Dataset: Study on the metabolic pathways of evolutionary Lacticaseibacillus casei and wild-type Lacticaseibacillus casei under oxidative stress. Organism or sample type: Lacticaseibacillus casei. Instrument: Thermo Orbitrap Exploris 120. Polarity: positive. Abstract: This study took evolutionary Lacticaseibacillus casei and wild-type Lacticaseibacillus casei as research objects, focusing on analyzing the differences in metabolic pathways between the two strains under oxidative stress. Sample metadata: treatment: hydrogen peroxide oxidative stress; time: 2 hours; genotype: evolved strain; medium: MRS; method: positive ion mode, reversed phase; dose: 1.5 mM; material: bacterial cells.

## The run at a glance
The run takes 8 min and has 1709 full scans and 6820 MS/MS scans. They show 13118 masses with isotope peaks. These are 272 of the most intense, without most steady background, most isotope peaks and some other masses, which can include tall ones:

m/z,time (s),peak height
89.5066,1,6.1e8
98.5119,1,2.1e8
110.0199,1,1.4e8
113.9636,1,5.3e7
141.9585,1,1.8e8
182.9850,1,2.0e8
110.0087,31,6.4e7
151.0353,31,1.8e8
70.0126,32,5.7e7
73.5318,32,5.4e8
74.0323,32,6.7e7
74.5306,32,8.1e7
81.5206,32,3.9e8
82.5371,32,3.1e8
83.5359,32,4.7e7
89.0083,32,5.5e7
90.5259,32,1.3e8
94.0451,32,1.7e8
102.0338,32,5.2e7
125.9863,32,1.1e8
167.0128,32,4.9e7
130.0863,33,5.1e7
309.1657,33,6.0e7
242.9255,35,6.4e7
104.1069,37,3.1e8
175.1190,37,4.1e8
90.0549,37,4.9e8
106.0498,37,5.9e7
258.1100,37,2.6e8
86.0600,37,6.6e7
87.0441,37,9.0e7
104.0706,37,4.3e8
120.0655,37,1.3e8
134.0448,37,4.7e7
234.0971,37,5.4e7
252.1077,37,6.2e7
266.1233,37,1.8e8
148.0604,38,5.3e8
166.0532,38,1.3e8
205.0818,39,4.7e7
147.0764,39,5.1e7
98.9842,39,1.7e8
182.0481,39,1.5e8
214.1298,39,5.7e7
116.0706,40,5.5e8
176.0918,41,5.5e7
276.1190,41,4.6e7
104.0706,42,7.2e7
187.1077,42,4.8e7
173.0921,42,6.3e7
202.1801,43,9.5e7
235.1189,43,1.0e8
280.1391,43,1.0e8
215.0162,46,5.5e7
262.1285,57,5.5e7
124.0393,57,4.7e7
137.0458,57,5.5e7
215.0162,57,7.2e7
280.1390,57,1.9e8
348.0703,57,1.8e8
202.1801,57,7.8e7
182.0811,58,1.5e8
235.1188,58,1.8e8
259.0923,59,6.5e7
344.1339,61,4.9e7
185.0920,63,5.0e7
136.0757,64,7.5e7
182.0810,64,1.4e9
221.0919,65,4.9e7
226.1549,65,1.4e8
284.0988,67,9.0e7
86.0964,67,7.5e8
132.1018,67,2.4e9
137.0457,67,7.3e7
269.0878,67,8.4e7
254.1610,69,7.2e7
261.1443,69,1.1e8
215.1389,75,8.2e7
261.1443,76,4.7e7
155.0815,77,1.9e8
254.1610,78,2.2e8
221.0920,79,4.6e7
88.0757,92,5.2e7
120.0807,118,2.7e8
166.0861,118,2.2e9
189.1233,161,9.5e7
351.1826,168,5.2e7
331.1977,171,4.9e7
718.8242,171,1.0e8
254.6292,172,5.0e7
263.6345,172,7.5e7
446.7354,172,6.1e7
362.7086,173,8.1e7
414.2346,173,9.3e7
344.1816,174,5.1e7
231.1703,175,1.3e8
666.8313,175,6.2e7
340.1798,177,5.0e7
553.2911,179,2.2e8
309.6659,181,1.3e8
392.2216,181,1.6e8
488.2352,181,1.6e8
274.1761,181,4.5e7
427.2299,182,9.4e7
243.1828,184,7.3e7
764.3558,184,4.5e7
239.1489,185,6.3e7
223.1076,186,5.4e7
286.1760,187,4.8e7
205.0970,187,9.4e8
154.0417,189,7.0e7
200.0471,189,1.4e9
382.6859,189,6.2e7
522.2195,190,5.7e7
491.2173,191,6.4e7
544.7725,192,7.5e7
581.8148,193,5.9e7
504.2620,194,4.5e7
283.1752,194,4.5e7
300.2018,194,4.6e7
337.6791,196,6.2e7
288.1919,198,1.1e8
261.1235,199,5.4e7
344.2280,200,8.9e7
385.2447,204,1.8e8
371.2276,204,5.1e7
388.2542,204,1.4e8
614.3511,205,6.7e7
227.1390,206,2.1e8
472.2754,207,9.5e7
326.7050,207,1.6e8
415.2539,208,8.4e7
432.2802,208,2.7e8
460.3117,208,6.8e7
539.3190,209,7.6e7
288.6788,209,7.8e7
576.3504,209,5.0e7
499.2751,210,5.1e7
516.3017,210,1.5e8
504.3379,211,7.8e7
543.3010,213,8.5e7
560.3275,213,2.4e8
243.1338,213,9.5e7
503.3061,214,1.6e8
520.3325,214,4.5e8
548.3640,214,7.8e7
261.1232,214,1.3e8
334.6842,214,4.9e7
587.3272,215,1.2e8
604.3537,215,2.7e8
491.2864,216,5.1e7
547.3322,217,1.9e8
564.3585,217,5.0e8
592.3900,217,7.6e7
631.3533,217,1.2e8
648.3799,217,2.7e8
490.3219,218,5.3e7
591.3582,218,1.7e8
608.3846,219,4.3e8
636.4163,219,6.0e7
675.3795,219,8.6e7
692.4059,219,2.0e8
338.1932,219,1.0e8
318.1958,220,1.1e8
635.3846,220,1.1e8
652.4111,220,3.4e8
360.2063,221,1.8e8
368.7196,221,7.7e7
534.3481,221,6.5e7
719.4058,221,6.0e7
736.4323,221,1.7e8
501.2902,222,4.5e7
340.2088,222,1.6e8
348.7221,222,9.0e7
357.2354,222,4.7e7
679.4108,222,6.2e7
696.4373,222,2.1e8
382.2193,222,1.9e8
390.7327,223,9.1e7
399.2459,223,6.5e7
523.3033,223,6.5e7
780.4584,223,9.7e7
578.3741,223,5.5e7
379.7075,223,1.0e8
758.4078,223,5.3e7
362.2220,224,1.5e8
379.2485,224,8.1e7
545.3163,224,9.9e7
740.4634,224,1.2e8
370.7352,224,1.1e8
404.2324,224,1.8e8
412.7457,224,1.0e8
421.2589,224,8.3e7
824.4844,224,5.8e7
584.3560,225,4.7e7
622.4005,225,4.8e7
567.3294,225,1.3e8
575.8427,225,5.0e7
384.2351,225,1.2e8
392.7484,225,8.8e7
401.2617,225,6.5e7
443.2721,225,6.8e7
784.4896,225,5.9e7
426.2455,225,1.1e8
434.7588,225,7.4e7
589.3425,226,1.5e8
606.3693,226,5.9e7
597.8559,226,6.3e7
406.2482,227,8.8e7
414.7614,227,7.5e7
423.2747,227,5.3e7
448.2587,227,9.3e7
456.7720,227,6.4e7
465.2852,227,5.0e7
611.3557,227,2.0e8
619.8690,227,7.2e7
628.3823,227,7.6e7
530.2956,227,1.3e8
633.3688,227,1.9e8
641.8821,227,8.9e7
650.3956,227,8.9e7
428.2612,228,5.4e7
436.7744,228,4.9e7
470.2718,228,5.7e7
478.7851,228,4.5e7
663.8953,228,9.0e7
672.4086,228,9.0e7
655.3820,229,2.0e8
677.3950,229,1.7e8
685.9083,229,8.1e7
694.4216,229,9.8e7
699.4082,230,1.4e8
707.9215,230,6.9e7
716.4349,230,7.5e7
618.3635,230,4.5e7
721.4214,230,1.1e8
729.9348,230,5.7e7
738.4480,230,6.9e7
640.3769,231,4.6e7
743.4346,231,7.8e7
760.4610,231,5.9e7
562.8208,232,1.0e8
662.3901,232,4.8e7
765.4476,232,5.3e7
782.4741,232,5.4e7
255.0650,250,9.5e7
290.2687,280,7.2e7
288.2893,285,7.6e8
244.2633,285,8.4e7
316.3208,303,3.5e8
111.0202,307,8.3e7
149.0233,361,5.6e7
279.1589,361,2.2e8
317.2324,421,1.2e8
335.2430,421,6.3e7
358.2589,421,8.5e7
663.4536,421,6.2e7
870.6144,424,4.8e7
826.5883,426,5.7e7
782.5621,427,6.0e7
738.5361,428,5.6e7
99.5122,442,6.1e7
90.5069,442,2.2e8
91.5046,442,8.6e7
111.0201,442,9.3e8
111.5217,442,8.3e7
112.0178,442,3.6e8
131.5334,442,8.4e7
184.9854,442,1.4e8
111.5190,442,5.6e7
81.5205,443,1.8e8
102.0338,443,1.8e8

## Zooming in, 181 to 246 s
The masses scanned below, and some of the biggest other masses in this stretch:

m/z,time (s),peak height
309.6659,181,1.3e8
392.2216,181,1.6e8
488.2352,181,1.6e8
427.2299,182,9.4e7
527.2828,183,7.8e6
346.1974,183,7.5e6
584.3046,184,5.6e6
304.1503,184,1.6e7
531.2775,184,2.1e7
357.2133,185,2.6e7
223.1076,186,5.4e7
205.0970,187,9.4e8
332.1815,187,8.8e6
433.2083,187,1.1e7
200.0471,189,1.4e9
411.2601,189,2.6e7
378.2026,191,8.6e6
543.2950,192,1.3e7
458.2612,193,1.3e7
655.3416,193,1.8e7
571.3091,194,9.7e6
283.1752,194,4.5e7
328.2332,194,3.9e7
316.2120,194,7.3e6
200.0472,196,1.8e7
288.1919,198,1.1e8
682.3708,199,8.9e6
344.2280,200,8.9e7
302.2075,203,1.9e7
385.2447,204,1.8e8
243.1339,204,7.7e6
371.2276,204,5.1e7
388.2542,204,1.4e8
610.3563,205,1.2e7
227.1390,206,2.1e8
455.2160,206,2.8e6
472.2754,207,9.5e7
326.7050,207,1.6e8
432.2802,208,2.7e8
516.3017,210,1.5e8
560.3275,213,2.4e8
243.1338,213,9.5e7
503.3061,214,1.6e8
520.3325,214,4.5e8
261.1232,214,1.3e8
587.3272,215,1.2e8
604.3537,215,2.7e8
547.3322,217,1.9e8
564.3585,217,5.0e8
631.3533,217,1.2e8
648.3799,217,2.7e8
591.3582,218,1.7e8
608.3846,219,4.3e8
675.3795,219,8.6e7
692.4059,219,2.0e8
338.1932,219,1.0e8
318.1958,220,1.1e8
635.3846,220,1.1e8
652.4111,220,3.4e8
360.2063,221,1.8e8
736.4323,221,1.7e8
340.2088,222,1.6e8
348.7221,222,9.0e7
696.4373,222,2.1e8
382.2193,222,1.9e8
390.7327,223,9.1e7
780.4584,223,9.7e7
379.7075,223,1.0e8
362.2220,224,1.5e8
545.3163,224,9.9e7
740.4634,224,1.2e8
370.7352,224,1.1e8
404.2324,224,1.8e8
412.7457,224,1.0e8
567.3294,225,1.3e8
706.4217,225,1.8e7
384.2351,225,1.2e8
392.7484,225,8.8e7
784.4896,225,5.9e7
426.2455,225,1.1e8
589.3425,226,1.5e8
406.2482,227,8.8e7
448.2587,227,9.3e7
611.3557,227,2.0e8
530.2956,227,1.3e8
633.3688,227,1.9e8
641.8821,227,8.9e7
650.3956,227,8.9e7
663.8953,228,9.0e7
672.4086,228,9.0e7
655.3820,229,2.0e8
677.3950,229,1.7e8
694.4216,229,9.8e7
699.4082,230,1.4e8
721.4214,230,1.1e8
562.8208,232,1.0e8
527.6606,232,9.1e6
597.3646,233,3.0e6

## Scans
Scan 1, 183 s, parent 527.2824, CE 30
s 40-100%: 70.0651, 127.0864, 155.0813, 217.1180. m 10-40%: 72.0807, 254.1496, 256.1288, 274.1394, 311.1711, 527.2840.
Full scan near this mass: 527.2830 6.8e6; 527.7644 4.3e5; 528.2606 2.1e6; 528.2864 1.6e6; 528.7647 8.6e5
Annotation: Ion formula probably C23H39N6O8+. (p = 0.56).
Peaks:
  m/z 527.2840 precursor
  m/z 311.1711 C14H23N4O4+
  m/z 274.1394 C11H20N3O5+
  m/z 256.1288 C11H18N3O4+
  m/z 254.1496 C12H20N3O3+
  m/z 217.1180 C9H17N2O4+
  m/z 155.0813 C7H11N2O2+
  m/z 127.0864 C6H11N2O+
  m/z 72.0807 C4H10N+
  m/z 70.0651 C4H8N+

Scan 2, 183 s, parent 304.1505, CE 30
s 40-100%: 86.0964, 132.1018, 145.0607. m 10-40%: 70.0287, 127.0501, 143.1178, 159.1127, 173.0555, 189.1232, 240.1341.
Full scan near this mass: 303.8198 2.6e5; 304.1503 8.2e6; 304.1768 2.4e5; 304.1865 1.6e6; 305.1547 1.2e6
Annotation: C12H22N3O6+; most likely C12H21N3O6 as [M+H]+. No structure assigned. (p = 0.98).
Peaks:
  m/z 240.1341 C11H18N3O3+ loss of CH2O2 + H2O
  m/z 189.1232 C8H17N2O3+
  m/z 173.0555 C6H9N2O4+
  m/z 159.1127 C7H15N2O2+
  m/z 145.0607 C5H9N2O3+
  m/z 143.1178 C7H15N2O+
  m/z 132.1018 C6H14NO2+
  m/z 127.0501 C5H7N2O2+
  m/z 86.0964 C5H12N+
  m/z 70.0287 C3H4NO+
Chance of each structure for C12H21N3O6 [M+H]+:
  Asp-Gly-Leu, CC(C)CC(NC(=O)CNC(=O)C(N)CC(=O)O)C(=O)O: 0.16
  Asp-Gly-Ile, CCC(C)C(NC(=O)CNC(=O)C(N)CC(=O)O)C(=O)O: 0.09
  other: 0.75

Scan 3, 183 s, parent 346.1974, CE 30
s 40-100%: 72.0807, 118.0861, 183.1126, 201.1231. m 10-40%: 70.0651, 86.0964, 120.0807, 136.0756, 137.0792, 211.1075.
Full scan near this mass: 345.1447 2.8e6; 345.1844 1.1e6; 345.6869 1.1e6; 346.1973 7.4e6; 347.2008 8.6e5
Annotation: Tentatively Glu-Val-Val, CC(C)C(NC(=O)C(NC(=O)C(N)CCC(=O)O)C(C)C)C(=O)O or a related isomer (C15H27N3O6, [M+H]+). (p = 0.58).
Peaks:
  m/z 211.1075 C10H15N2O3+
  m/z 201.1231 C9H17N2O3+
  m/z 183.1126 C9H15N2O2+
  m/z 136.0756 C8H10NO+
  m/z 120.0807 C8H10N+
  m/z 118.0861 C5H12NO2+
  m/z 86.0964 C5H12N+
  m/z 72.0807 C4H10N+
  m/z 70.0651 C4H8N+

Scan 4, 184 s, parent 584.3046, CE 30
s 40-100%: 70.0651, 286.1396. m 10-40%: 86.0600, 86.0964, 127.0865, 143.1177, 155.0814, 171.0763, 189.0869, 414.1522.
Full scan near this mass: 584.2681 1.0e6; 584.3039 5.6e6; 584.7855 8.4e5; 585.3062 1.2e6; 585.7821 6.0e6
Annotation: Ion formula probably C25H42N7O9+. (p = 0.70).
Peaks:
  m/z 286.1396 C12H20N3O5+
  m/z 189.0869 C7H13N2O4+
  m/z 171.0763 C7H11N2O3+
  m/z 155.0814 C7H11N2O2+
  m/z 143.1177 C7H15N2O+
  m/z 127.0865 C6H11N2O+
  m/z 86.0964 C5H12N+
  m/z 86.0600 C4H8NO+
  m/z 70.0651 C4H8N+

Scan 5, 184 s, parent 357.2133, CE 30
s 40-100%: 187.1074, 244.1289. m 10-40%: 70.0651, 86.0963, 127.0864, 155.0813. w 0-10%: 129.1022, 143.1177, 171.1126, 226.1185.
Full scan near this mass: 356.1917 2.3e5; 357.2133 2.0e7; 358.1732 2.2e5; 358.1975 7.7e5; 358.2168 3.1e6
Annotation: C16H29N4O5+; most likely C16H28N4O5 as [M+H]+. No structure assigned. (p = 0.96).
Peaks:
  m/z 244.1289 C10H18N3O4+
  m/z 187.1074 C8H15N2O3+
  m/z 171.1126 C8H15N2O2+
  m/z 155.0813 C7H11N2O2+
  m/z 127.0864 C6H11N2O+
  m/z 86.0963 C5H12N+
  m/z 70.0651 C4H8N+
Chance of each structure for C16H28N4O5 [M+H]+:
  CC(C)CC(N)C(=O)NCC(=O)N1CCCC1C(=O)NC(C)C(=O)O (in silico): 0.09
  CCC(C)C(N)C(=O)NCC(=O)N1CCCC1C(=O)NC(C)C(=O)O (in silico): 0.08
  other: 0.83

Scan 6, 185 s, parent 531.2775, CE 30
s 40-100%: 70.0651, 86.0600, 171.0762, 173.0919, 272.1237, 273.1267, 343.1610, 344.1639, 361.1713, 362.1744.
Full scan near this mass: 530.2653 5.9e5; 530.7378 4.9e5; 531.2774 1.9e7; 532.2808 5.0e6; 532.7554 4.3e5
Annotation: C22H39N6O9+; most likely C22H38N6O9 as [M+H]+. No structure assigned. This scan alone may not settle the call. (p = 0.91).
Peaks:
  m/z 361.1713 C14H25N4O7+
  m/z 343.1610 C14H23N4O6+
  m/z 272.1237 C11H18N3O5+
  m/z 173.0919 C7H13N2O3+
  m/z 171.0762 C7H11N2O3+
  m/z 86.0600 C4H8NO+
  m/z 70.0651 C4H8N+

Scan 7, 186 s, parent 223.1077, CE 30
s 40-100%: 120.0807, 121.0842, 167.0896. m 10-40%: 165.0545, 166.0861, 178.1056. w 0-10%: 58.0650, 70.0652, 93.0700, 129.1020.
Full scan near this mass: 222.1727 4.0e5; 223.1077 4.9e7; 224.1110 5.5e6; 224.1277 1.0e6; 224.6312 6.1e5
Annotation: Ion formula C11H15N2O3+; adduct and structure open. Some main peaks are unassigned, so the spectrum may be mixed.

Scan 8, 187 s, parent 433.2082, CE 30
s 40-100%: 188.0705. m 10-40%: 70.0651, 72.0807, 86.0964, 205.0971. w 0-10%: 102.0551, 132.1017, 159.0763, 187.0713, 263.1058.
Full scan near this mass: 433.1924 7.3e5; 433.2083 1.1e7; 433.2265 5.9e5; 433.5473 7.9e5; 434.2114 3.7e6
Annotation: Tentatively CCC(C)C(N)C(=O)NC(CC(=O)O)C(=O)NC(Cc1c[nH]c2ccccc12)C(=O)O or a related isomer (C21H28N4O6, [M+H]+). (p = 0.51).
Peaks:
  m/z 263.1058 C18H15O2+
  m/z 205.0971 C11H13N2O2+
  m/z 188.0705 C11H10NO2+
  m/z 187.0713 C7H11N2O4+
  m/z 159.0763 C6H11N2O3+
  m/z 132.1017 C6H14NO2+
  m/z 102.0551 C4H8NO2+
  m/z 86.0964 C5H12N+
  m/z 72.0807 C4H10N+
  m/z 70.0651 C4H8N+

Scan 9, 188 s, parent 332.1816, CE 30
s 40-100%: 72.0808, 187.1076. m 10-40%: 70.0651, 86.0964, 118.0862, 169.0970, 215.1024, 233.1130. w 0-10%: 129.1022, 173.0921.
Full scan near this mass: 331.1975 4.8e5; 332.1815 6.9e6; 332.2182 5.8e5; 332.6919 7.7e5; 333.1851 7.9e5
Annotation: Tentatively Val-Asp-Val, CC(C)C(N)C(=O)NC(CC(=O)O)C(=O)NC(C(=O)O)C(C)C or a related isomer (C14H25N3O6, [M+H]+). (p = 0.62).
Peaks:
  m/z 233.1130 C9H17N2O5+ loss of C5H9NO
  m/z 215.1024 C9H15N2O4+
  m/z 187.1076 C8H15N2O3+
  m/z 173.0921 C7H13N2O3+
  m/z 169.0970 C8H13N2O2+
  m/z 129.1022 C6H13N2O+
  m/z 118.0862 C5H12NO2+
  m/z 86.0964 C5H12N+
  m/z 72.0808 C4H10N+
  m/z 70.0651 C4H8N+

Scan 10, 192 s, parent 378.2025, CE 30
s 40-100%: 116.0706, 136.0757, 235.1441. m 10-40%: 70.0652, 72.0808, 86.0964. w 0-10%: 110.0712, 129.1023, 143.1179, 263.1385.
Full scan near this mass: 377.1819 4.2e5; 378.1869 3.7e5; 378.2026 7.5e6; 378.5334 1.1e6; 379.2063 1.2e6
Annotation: C19H28N3O5+; most likely C19H27N3O5 as [M+H]+. No structure assigned. (p = 0.98).
Peaks:
  m/z 263.1385 C14H19N2O3+
  m/z 235.1441 C13H19N2O2+
  m/z 143.1179 C7H15N2O+
  m/z 136.0757 C8H10NO+
  m/z 129.1023 C6H13N2O+
  m/z 116.0706 C5H10NO2+
  m/z 110.0712 C5H8N3+
  m/z 86.0964 C5H12N+
  m/z 72.0808 C4H10N+
  m/z 70.0652 C4H8N+
Chance of each structure for C19H27N3O5 [M+H]+:
  Val-Tyr-Pro, CC(C)C(N)C(=O)NC(Cc1ccc(O)cc1)C(=O)N1CCCC1C(=O)O: 0.27
  Tyr-Val-Pro, CC(C)C(NC(=O)C(N)Cc1ccc(O)cc1)C(=O)N1CCCC1C(=O)O: 0.20
  other: 0.53

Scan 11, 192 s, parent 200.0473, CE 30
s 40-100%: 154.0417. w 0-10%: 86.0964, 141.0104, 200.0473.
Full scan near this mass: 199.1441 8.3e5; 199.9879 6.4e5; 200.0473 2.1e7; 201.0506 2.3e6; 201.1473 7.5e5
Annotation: [M+H]+ of C9H10ClNO2; best candidate, uncertain: Fenclonine, NC(Cc1ccc(Cl)cc1)C(=O)O. (p = 0.55).
Peaks:
  m/z 200.0473 precursor
  m/z 154.0417 C8H9ClN+ loss of CH2O2
Chance of each structure for C9H10ClNO2 [M+H]+:
  Fenclonine, NC(Cc1ccc(Cl)cc1)C(=O)O: 0.55
  2-Chloro-phenylalanine, NC(Cc1ccccc1Cl)C(=O)O: 0.14
  3-chloro-phenylalanine, NC(Cc1cccc(Cl)c1)C(=O)O: 0.09
  other: 0.22

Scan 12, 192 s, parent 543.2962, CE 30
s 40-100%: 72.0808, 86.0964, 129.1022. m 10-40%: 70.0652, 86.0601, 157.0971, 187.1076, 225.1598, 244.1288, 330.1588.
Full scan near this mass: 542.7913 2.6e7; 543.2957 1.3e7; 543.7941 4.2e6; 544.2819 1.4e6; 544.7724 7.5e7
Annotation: Small ions: 157.0971 C7H13N2O2+, 129.1022 C6H13N2O+, 86.0964 C5H12N+, 86.0601 C4H8NO+, 72.0808 C4H10N+, 70.0652 C4H8N+. Possible markers: 86.0964 (leucine or isoleucine immonium), 70.0652 (proline immonium). Candidate ion formulas, none certain: C24H43N6O6S+, score 0.25; C32H39N4O4+, score 0.11. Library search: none. The spectrum may be mixed.

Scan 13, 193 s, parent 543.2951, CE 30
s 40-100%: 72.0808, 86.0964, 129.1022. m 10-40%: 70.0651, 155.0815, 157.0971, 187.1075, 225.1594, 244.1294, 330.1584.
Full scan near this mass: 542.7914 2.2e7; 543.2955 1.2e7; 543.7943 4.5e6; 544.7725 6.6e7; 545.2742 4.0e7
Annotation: Small ions: 157.0971 C7H13N2O2+, 155.0815 C7H11N2O2+, 129.1022 C6H13N2O+, 86.0964 C5H12N+, 72.0808 C4H10N+, 70.0651 C4H8N+. Possible markers: 86.0964 (leucine or isoleucine immonium), 70.0651 (proline immonium). No confident formula. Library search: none. The spectrum may be mixed.

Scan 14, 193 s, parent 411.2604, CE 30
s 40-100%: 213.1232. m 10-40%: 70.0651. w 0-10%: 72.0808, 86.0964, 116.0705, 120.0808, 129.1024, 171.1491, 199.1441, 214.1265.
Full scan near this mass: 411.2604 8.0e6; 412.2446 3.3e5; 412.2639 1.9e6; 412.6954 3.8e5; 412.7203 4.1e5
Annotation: Likely CC(C)C(N)C(=O)NC(C(=O)N1CCCC1C(=O)N1CCCC1C(=O)O)C(C)C or a close isomer (C20H34N4O5, [M+H]+). (p = 0.76).
Peaks:
  m/z 213.1232 C10H17N2O3+
  m/z 171.1491 C9H19N2O+
  m/z 116.0705 C5H10NO2+
  m/z 86.0964 C5H12N+
  m/z 72.0808 C4H10N+
  m/z 70.0651 C4H8N+

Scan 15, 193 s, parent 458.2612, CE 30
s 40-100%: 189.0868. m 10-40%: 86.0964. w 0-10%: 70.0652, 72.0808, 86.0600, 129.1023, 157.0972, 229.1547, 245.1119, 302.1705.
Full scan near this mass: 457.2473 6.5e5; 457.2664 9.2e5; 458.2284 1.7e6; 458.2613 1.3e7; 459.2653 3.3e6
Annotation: Ion formula probably C20H36N5O7+. (p = 0.76).
Peaks:
  m/z 229.1547 C11H21N2O3+
  m/z 189.0868 C7H13N2O4+
  m/z 157.0972 C7H13N2O2+
  m/z 86.0964 C5H12N+
  m/z 86.0600 C4H8NO+
  m/z 70.0652 C4H8N+

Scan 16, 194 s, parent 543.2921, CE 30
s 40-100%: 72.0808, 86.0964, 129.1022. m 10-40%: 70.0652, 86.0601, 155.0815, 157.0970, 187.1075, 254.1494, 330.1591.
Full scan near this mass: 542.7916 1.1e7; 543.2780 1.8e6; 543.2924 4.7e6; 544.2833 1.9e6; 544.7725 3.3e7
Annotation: Candidate ion formulas, none certain: C23H43F3N4O5P+, score 0.97. Top candidate: [M+H]+ of C23H42F3N4O5P. If C23H43F3N4O5P+: fragment formulas: 330.1591 C11H26FN3O5P+, 157.0970 C7H13N2O2+, 155.0815 C7H11N2O2+, 129.1022 C6H13N2O+, 86.0964 C5H12N+, 86.0601 C4H8NO+, 72.0808 C4H10N+, 70.0652 C4H8N+. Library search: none. The spectrum may be mixed.

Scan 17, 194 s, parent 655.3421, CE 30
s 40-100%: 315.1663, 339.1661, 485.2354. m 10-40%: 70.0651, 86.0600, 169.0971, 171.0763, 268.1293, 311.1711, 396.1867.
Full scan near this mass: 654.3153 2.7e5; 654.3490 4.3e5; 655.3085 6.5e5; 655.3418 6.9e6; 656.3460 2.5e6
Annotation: C28H47N8O10+; most likely C28H46N8O10 as [M+H]+. No structure assigned. (p = 0.79).
Peaks:
  m/z 485.2354 C20H33N6O8+
  m/z 339.1661 C15H23N4O5+
  m/z 315.1663 C13H23N4O5+
  m/z 311.1711 C14H23N4O4+
  m/z 268.1293 C12H18N3O4+
  m/z 171.0763 C7H11N2O3+
  m/z 169.0971 C8H13N2O2+
  m/z 86.0600 C4H8NO+
  m/z 70.0651 C4H8N+

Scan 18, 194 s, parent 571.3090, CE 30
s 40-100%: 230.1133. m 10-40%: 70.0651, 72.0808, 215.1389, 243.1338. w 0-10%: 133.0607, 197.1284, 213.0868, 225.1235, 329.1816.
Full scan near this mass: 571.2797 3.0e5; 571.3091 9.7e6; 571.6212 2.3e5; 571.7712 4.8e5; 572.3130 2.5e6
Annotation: Small ions: 72.0808 C4H10N+, 70.0651 C4H8N+. Possible markers: 70.0651 (proline immonium). No confident formula. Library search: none.

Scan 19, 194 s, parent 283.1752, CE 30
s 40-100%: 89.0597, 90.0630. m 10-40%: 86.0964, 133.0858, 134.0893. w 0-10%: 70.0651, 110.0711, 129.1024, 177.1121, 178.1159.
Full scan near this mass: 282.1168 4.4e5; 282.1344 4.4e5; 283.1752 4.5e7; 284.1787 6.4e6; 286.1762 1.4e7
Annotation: Small ions: 133.0858 C6H13O3+, 89.0597 C4H9O2+, 86.0964 C5H12N+, 70.0651 C4H8N+. Possible markers: 133.0858 (polyethylene glycol unit), 89.0597 (polyethylene glycol unit). No confident formula. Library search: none.

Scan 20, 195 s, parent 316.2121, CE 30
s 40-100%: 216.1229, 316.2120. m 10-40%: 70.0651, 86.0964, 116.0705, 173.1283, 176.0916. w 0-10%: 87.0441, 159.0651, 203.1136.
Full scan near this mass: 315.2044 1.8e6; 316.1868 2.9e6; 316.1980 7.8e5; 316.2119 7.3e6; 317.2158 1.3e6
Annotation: [M+H]+ of C16H29NO5; best candidate, uncertain: COC(=O)CCC(=O)OCCN1C(C)(C)CC(O)CC1(C)C. (p = 0.55).
Peaks:
  m/z 316.2120 precursor
  m/z 216.1229 C10H18NO4+
  m/z 176.0916 C7H14NO4+
  m/z 159.0651 C7H11O4+
  m/z 116.0705 C5H10NO2+
  m/z 87.0441 C4H7O2+
  m/z 86.0964 C5H12N+
  m/z 70.0651 C4H8N+
Chance of each structure for C16H29NO5 [M+H]+:
  COC(=O)CCC(=O)OCCN1C(C)(C)CC(O)CC1(C)C: 0.55
  C=C(CC(=O)OC)OOCCN1C(C)(C)CC(O)CC1(C)C: 0.04
  other: 0.41

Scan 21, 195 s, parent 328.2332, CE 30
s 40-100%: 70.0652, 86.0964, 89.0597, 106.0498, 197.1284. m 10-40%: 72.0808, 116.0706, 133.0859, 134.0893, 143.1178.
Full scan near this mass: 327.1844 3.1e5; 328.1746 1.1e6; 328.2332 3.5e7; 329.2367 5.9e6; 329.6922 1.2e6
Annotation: Ion formula probably C14H34NO7+. This scan alone may not settle the call. (p = 0.88).
Peaks:
  m/z 133.0859 C6H13O3+
  m/z 89.0597 C4H9O2+

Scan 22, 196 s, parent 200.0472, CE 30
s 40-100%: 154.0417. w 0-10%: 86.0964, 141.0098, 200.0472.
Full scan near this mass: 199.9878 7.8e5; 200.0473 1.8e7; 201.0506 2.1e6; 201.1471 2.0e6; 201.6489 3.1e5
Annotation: [M+H]+ of C9H10ClNO2; best candidate, uncertain: Fenclonine, NC(Cc1ccc(Cl)cc1)C(=O)O. (p = 0.55).
Peaks:
  m/z 200.0472 precursor
  m/z 154.0417 C8H9ClN+ loss of CH2O2
Chance of each structure for C9H10ClNO2 [M+H]+:
  Fenclonine, NC(Cc1ccc(Cl)cc1)C(=O)O: 0.55
  2-Chloro-phenylalanine, NC(Cc1ccccc1Cl)C(=O)O: 0.14
  3-chloro-phenylalanine, NC(Cc1cccc(Cl)c1)C(=O)O: 0.09
  other: 0.22

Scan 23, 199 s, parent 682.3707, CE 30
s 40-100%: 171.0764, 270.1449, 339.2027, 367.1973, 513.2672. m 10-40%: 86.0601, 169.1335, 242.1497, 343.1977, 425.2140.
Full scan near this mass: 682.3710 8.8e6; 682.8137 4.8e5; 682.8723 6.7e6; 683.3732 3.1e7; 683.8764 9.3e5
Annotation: Small ions: 171.0764 C7H11N2O3+, 169.1335 C9H17N2O+, 86.0601 C4H8NO+. No confident formula. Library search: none.

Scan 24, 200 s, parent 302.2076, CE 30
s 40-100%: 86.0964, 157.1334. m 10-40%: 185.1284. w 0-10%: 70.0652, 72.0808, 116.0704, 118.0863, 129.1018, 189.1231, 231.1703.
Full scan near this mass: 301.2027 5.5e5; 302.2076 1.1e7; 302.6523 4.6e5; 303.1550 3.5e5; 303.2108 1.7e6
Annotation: Tentatively Ala-Ile-Val, CCC(C)C(NC(=O)C(C)N)C(=O)NC(C(=O)O)C(C)C or a related isomer (C14H27N3O4, [M+H]+). (p = 0.58).
Peaks:
  m/z 189.1231 C8H17N2O3+
  m/z 185.1284 C9H17N2O2+
  m/z 157.1334 C8H17N2O+
  m/z 118.0863 C5H12NO2+
  m/z 116.0704 C5H10NO2+
  m/z 86.0964 C5H12N+
  m/z 72.0808 C4H10N+
  m/z 70.0652 C4H8N+

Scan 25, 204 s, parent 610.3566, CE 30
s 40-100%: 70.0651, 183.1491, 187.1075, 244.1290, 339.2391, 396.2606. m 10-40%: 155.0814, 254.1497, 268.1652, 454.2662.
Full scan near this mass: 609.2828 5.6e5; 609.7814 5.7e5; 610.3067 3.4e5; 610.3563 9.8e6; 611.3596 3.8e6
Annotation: C28H48N7O8+; most likely C28H47N7O8 as [M+H]+. No structure assigned. (p = 0.93).
Peaks:
  m/z 454.2662 C21H36N5O6+
  m/z 396.2606 C19H34N5O4+
  m/z 339.2391 C17H31N4O3+
  m/z 268.1652 C13H22N3O3+
  m/z 254.1497 C12H20N3O3+
  m/z 244.1290 C10H18N3O4+
  m/z 187.1075 C8H15N2O3+
  m/z 183.1491 C10H19N2O+
  m/z 155.0814 C7H11N2O2+
  m/z 70.0651 C4H8N+

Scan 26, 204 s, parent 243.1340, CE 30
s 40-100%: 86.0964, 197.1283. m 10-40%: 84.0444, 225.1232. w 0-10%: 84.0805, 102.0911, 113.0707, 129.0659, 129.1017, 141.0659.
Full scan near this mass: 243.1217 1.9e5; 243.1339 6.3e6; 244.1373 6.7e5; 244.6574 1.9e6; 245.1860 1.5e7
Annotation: Ion formula C11H19N2O4+; adduct and structure open. (p = 1.00). Class: Carboxylic acids and derivatives.
Peaks:
  m/z 225.1232 C11H17N2O3+ loss of H2O
  m/z 197.1283 C10H17N2O2+ loss of CH2O2
  m/z 141.0659 C6H9N2O2+
  m/z 129.0659 C5H9N2O2+
  m/z 86.0964 C5H12N+
  m/z 84.0444 C4H6NO+

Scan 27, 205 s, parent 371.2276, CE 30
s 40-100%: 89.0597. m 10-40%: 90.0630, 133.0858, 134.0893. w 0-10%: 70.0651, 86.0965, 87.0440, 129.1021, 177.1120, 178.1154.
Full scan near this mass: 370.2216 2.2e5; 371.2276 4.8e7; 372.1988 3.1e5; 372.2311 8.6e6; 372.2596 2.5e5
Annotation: C16H34O9, seen as [M+H]+; assigned to Octaethylene glycol, OCCOCCOCCOCCOCCOCCOCCOCCO. (p = 0.91). Class: Organooxygen compounds.
Peaks:
  m/z 133.0858 C6H13O3+ (*CCOCCOCCO)
  m/z 89.0597 C4H9O2+ (*CCOCCO)
Chance of each structure for C16H34O9 [M+H]+:
  Octaethylene glycol, OCCOCCOCCOCCOCCOCCOCCOCCO: 0.91
  other: 0.09

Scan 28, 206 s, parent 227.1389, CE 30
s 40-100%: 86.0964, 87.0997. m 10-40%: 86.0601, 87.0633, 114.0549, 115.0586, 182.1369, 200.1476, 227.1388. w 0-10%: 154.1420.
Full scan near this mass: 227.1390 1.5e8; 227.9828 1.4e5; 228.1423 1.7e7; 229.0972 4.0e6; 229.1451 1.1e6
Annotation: C11H19N2O3+; most likely C11H18N2O3 as [M+H]+. No structure assigned. (p = 0.97). Class: Carboxylic acids and derivatives.
Peaks:
  m/z 227.1388 precursor
  m/z 114.0549 C5H8NO2+
  m/z 86.0964 C5H12N+
  m/z 86.0601 C4H8NO+
Chance of each structure for C11H18N2O3 [M+H]+:
  CC(C)CC1NC(=O)C2C(O)CCN2C1=O: 0.18
  CC(C)CC1N=C(O)C2CCC(O)N2C1=O: 0.07
  cyclo(2-Hydroxy-Pro-Leu), CC(C)CC1NC(=O)C2(O)CCCN2C1=O: 0.04
  cyclo(L-Leu-L-4-Hyp), CC(C)CC1NC(=O)C2CC(O)CN2C1=O: 0.03
  other: 0.68

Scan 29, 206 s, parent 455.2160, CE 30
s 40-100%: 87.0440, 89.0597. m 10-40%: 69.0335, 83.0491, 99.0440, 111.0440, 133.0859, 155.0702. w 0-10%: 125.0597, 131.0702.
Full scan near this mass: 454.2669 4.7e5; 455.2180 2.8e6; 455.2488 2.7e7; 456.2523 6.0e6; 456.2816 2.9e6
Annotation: Small ions: 155.0702 C8H11O3+, 133.0859 C6H13O3+, 131.0702 C6H11O3+, 125.0597 C7H9O2+, 111.0440 C6H7O2+, 99.0440 C5H7O2+, 89.0597 C4H9O2+, 87.0440 C4H7O2+, 83.0491 C5H7O+, 69.0335 C4H5O+. Possible markers: 133.0859 (polyethylene glycol unit), 89.0597 (polyethylene glycol unit). No confident formula. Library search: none. The spectrum may be mixed.

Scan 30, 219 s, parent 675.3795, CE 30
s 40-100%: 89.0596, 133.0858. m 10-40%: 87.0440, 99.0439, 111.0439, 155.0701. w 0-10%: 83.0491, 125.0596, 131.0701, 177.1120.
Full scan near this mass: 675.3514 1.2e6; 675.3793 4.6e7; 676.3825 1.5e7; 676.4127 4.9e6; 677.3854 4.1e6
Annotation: C30H59O16+; most likely C30H58O16 as [M+H]+. No structure assigned. (p = 0.72).
Peaks:
  m/z 177.1120 C8H17O4+
  m/z 155.0701 C8H11O3+
  m/z 133.0858 C6H13O3+
  m/z 131.0701 C6H11O3+
  m/z 125.0596 C7H9O2+
  m/z 111.0439 C6H7O2+
  m/z 99.0439 C5H7O2+
  m/z 89.0596 C4H9O2+
  m/z 87.0440 C4H7O2+
  m/z 83.0491 C5H7O+
Chance of each structure for C30H58O16 [M+H]+:
  OCCOCCOCCOCCOCCOCCOC1COC2C(OCCOCCOCCOCCOCCOCCO)COC12 (in silico): 0.07
  OCCOCCOCCOCCOCCOCCOCCOC1COC2C(OCCOCCOCCOCCOCCO)COC12 (in silico): 0.04
  other: 0.89

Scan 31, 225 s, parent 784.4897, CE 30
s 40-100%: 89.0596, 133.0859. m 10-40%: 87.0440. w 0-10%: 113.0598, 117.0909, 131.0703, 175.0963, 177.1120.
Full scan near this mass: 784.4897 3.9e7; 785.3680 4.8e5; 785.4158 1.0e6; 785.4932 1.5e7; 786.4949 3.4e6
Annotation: [M+NH4]+ of C34H70O18, probably HO-PEG17-OH, OCCOCCOCCOCCOCCOCCOCCOCCOCCOCCOCCOCCOCCOCCOCCOCCOCCO. (p = 0.87).
Peaks:
  m/z 177.1120 C8H17O4+ (*CCOCCOCCOCCO)
  m/z 133.0859 C6H13O3+ (*CCOCCOCCO)
  m/z 131.0703 C6H11O3+
  m/z 89.0596 C4H9O2+ (*CCOCCO)
  m/z 87.0440 C4H7O2+
Chance of each structure for C34H70O18 [M+NH4]+:
  HO-PEG17-OH, OCCOCCOCCOCCOCCOCCOCCOCCOCCOCCOCCOCCOCCOCCOCCOCCOCCO: 0.87
  other: 0.13

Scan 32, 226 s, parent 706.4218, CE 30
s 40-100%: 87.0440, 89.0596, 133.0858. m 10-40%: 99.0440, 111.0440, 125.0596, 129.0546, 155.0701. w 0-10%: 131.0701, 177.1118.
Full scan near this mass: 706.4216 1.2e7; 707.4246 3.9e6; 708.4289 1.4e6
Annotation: Candidate ion formulas, none certain: C31H64NO16+, score 0.75. Top candidate: [M+NH4]+ of C31H60O16. If C31H64NO16+: peaks explained: 177.1118 C8H17O4+, 155.0701 C8H11O3+, 133.0858 C6H13O3+, 131.0701 C6H11O3+, 129.0546 C6H9O3+, 125.0596 C7H9O2+, 111.0440 C6H7O2+, 99.0440 C5H7O2+, 89.0596 C4H9O2+, 87.0440 C4H7O2+. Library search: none.

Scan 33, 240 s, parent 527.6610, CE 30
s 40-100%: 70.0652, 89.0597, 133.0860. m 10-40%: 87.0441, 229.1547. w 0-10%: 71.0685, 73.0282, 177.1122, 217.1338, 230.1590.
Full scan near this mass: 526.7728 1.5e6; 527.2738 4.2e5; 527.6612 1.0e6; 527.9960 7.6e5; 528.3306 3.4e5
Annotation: Small ions: 133.0860 C6H13O3+, 89.0597 C4H9O2+, 87.0441 C4H7O2+, 73.0282 C3H5O2+, 70.0652 C4H8N+. Possible markers: 133.0860 (polyethylene glycol unit), 89.0597 (polyethylene glycol unit), 70.0652 (proline immonium). No confident formula. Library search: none. The spectrum may be mixed.

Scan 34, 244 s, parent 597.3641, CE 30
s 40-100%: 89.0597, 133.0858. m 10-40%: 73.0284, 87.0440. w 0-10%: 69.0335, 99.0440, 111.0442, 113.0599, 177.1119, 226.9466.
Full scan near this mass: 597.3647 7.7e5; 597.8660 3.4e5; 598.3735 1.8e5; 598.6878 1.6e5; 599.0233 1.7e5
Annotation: Small ions: 133.0858 C6H13O3+, 111.0442 C6H7O2+, 99.0440 C5H7O2+, 89.0597 C4H9O2+, 87.0440 C4H7O2+, 73.0284 C3H5O2+. Possible markers: 133.0858 (polyethylene glycol unit), 89.0597 (polyethylene glycol unit). No confident formula. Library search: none.

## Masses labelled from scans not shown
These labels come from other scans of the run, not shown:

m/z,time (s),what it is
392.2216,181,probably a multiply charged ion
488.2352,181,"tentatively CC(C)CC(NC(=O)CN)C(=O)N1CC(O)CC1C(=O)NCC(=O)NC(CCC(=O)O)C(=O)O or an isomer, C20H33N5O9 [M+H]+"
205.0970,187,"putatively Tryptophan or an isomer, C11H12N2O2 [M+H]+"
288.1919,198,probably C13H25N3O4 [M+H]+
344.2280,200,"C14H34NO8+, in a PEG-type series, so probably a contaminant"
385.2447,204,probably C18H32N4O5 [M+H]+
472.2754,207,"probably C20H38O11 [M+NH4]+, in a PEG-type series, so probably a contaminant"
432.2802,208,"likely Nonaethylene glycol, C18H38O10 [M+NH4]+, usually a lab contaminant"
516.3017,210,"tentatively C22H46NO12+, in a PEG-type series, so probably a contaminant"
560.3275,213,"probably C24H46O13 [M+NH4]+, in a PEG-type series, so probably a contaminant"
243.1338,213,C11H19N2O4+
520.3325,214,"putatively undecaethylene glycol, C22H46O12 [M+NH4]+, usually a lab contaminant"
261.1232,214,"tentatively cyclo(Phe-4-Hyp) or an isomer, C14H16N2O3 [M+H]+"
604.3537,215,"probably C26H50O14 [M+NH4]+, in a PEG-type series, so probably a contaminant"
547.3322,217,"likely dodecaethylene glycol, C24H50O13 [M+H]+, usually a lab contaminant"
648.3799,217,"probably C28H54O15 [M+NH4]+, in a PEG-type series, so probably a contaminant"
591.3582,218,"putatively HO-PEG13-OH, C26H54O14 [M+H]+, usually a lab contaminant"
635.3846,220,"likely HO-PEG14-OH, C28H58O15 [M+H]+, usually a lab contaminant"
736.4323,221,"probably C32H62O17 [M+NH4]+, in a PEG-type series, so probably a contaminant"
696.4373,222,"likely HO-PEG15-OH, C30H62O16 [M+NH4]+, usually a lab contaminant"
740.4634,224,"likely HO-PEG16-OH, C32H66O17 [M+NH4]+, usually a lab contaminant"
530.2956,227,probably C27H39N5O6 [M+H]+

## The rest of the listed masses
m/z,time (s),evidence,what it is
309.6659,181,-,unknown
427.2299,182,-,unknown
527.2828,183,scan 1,tentatively C23H39N6O8+
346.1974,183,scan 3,"tentatively Glu-Val-Val or an isomer, C15H27N3O6 [M+H]+"
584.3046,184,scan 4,tentatively C25H42N7O9+
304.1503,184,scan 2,probably C12H21N3O6 [M+H]+
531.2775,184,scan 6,probably C22H38N6O9 [M+H]+
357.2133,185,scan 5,probably C16H28N4O5 [M+H]+
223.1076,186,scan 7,probably C11H15N2O3+ (the spectrum may be mixed)
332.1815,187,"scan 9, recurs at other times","tentatively Val-Asp-Val or an isomer, C14H25N3O6 [M+H]+ (perhaps background, or a peak's tail)"
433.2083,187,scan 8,"tentatively CCC(C)C(N)C(=O)NC(CC(=O)O)C(=O)NC(Cc1c[nH]c2ccccc12)C(=O)O or an isomer, C21H28N4O6 [M+H]+"
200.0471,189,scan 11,"tentatively Fenclonine, C9H10ClNO2 [M+H]+, often an added standard"
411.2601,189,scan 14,"likely CC(C)C(N)C(=O)NC(C(=O)N1CCCC1C(=O)N1CCCC1C(=O)O)C(C)C or an isomer, C20H34N4O5 [M+H]+"
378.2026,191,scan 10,probably C19H27N3O5 [M+H]+
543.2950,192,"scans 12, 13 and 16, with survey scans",probably an isotope peak of 542.7913
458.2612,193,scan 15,tentatively C20H36N5O7+
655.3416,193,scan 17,probably C28H46N8O10 [M+H]+
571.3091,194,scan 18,unknown
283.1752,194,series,"likely an ethoxylated polymer, in a series 44.026 Da apart in neutral mass"
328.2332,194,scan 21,"tentatively C14H34NO7+, in a PEG-type series, so probably a contaminant"
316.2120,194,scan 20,"tentatively COC(=O)CCC(=O)OCCN1C(C)(C)CC(O)CC1(C)C, C16H29NO5 [M+H]+, usually a lab contaminant"
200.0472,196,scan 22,"tentatively Fenclonine, C9H10ClNO2 [M+H]+, often an added standard"
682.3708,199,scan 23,unknown
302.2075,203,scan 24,"tentatively Ala-Ile-Val or an isomer, C14H27N3O4 [M+H]+"
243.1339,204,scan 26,C11H19N2O4+
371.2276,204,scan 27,"Octaethylene glycol, C16H34O9 [M+H]+, usually a lab contaminant"
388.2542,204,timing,"probably [M+NH4]+ of the molecule that gives 371.2276 (Octaethylene glycol), usually a lab contaminant"
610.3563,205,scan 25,probably C28H47N7O8 [M+H]+
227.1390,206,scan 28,probably C11H18N2O3 [M+H]+
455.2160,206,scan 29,unknown
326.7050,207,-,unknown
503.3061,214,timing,"probably [M+H]+ of the molecule that gives 520.3325 (putatively undecaethylene glycol), usually a lab contaminant"
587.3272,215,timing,"probably [M+H]+ of the molecule that gives 604.3537 (C26H50O14), in a PEG-type series, so probably a contaminant"
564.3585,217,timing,"probably [M+NH4]+ of the molecule that gives 547.3322 (likely dodecaethylene glycol), usually a lab contaminant"
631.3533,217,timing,"probably [M+H]+ of the molecule that gives 648.3799 (C28H54O15), in a PEG-type series, so probably a contaminant"
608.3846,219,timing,"probably [M+NH4]+ of the molecule that gives 591.3582 (putatively HO-PEG13-OH), usually a lab contaminant"
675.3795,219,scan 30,"probably C30H58O16 [M+H]+, in a PEG-type series, so probably a contaminant"
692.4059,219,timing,"probably [M+NH4]+ of the molecule that gives 675.3795 (C30H58O16), in a PEG-type series, so probably a contaminant"
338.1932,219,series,"likely an ethoxylated polymer, in a series 44.026 Da apart in neutral mass"
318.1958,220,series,"likely an ethoxylated polymer, in a series 44.026 Da apart in neutral mass"
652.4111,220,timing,"probably [M+NH4]+ of the molecule that gives 635.3846 (likely HO-PEG14-OH), usually a lab contaminant"
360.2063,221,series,"likely an ethoxylated polymer, in a series 44.026 Da apart in neutral mass"
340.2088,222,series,"likely an ethoxylated polymer, in a series 44.026 Da apart in neutral mass"
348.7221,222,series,"likely an ethoxylated polymer, in a series 44.026 Da apart in neutral mass"
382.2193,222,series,"likely an ethoxylated polymer, in a series 44.026 Da apart in neutral mass"
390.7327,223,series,"likely an ethoxylated polymer, in a series 44.026 Da apart in neutral mass"
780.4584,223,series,"likely an ethoxylated polymer, in a series 44.026 Da apart in neutral mass"
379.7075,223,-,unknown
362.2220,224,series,"likely an ethoxylated polymer, in a series 44.026 Da apart in neutral mass"
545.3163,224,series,"likely an ethoxylated polymer, in a series 44.026 Da apart in neutral mass"
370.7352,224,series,"likely an ethoxylated polymer, in a series 44.026 Da apart in neutral mass"
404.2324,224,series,"likely an ethoxylated polymer, in a series 44.026 Da apart in neutral mass"
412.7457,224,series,"likely an ethoxylated polymer, in a series 44.026 Da apart in neutral mass"
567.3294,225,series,"likely an ethoxylated polymer, in a series 44.026 Da apart in neutral mass"
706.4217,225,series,"likely an ethoxylated polymer, in a series 44.026 Da apart in neutral mass"
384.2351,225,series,"likely an ethoxylated polymer, in a series 44.026 Da apart in neutral mass"
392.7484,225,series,"likely an ethoxylated polymer, in a series 44.026 Da apart in neutral mass"
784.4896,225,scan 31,"likely HO-PEG17-OH, C34H70O18 [M+NH4]+, usually a lab contaminant"
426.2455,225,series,"likely an ethoxylated polymer, in a series 44.026 Da apart in neutral mass"
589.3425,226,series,"likely an ethoxylated polymer, in a series 44.026 Da apart in neutral mass"
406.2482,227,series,"likely an ethoxylated polymer, in a series 44.026 Da apart in neutral mass"
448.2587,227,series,"likely an ethoxylated polymer, in a series 44.026 Da apart in neutral mass"
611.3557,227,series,"likely an ethoxylated polymer, in a series 44.026 Da apart in neutral mass"
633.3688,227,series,"likely an ethoxylated polymer, in a series 44.026 Da apart in neutral mass"
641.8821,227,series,"likely an ethoxylated polymer, in a series 44.026 Da apart in neutral mass"
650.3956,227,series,"likely an ethoxylated polymer, in a series 44.026 Da apart in neutral mass"
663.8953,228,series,"likely an ethoxylated polymer, in a series 44.026 Da apart in neutral mass"
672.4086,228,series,"likely an ethoxylated polymer, in a series 44.026 Da apart in neutral mass"
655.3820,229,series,"likely an ethoxylated polymer, in a series 44.026 Da apart in neutral mass"
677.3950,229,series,"likely an ethoxylated polymer, in a series 44.026 Da apart in neutral mass"
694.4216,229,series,"likely an ethoxylated polymer, in a series 44.026 Da apart in neutral mass"
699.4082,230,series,"likely an ethoxylated polymer, in a series 44.026 Da apart in neutral mass"
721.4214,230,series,"likely an ethoxylated polymer, in a series 44.026 Da apart in neutral mass"
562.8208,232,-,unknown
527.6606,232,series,"likely an ethoxylated polymer, in a series 44.026 Da apart in neutral mass"
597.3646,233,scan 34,unknown

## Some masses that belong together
- At 204 s, 2 masses probably come from one molecule, Octaethylene glycol (C16H34O9), usually a lab contaminant: 371.2276 [M+H]+ and 388.2542 [M+NH4]+.
- At 214 s, 2 masses probably come from one molecule, putatively undecaethylene glycol (C22H46O12), usually a lab contaminant: 520.3325 [M+NH4]+ and 503.3061 [M+H]+.
- At 215 s, 2 masses probably come from one molecule, C26H50O14, in a PEG-type series, so probably a contaminant: 604.3537 [M+NH4]+ and 587.3272 [M+H]+.
- At 217 s, 2 masses probably come from one molecule, likely dodecaethylene glycol (C24H50O13), usually a lab contaminant: 547.3322 [M+H]+ and 564.3585 [M+NH4]+.
- At 217 s, 2 masses probably come from one molecule, C28H54O15, in a PEG-type series, so probably a contaminant: 648.3799 [M+NH4]+ and 631.3533 [M+H]+.
- At 218 s, 2 masses probably come from one molecule, putatively HO-PEG13-OH (C26H54O14), usually a lab contaminant: 591.3582 [M+H]+ and 608.3846 [M+NH4]+.
- At 219 s, 2 masses probably come from one molecule, C30H58O16, in a PEG-type series, so probably a contaminant: 675.3795 [M+H]+ and 692.4059 [M+NH4]+.
- At 220 s, 2 masses probably come from one molecule, likely HO-PEG14-OH (C28H58O15), usually a lab contaminant: 635.3846 [M+H]+ and 652.4111 [M+NH4]+.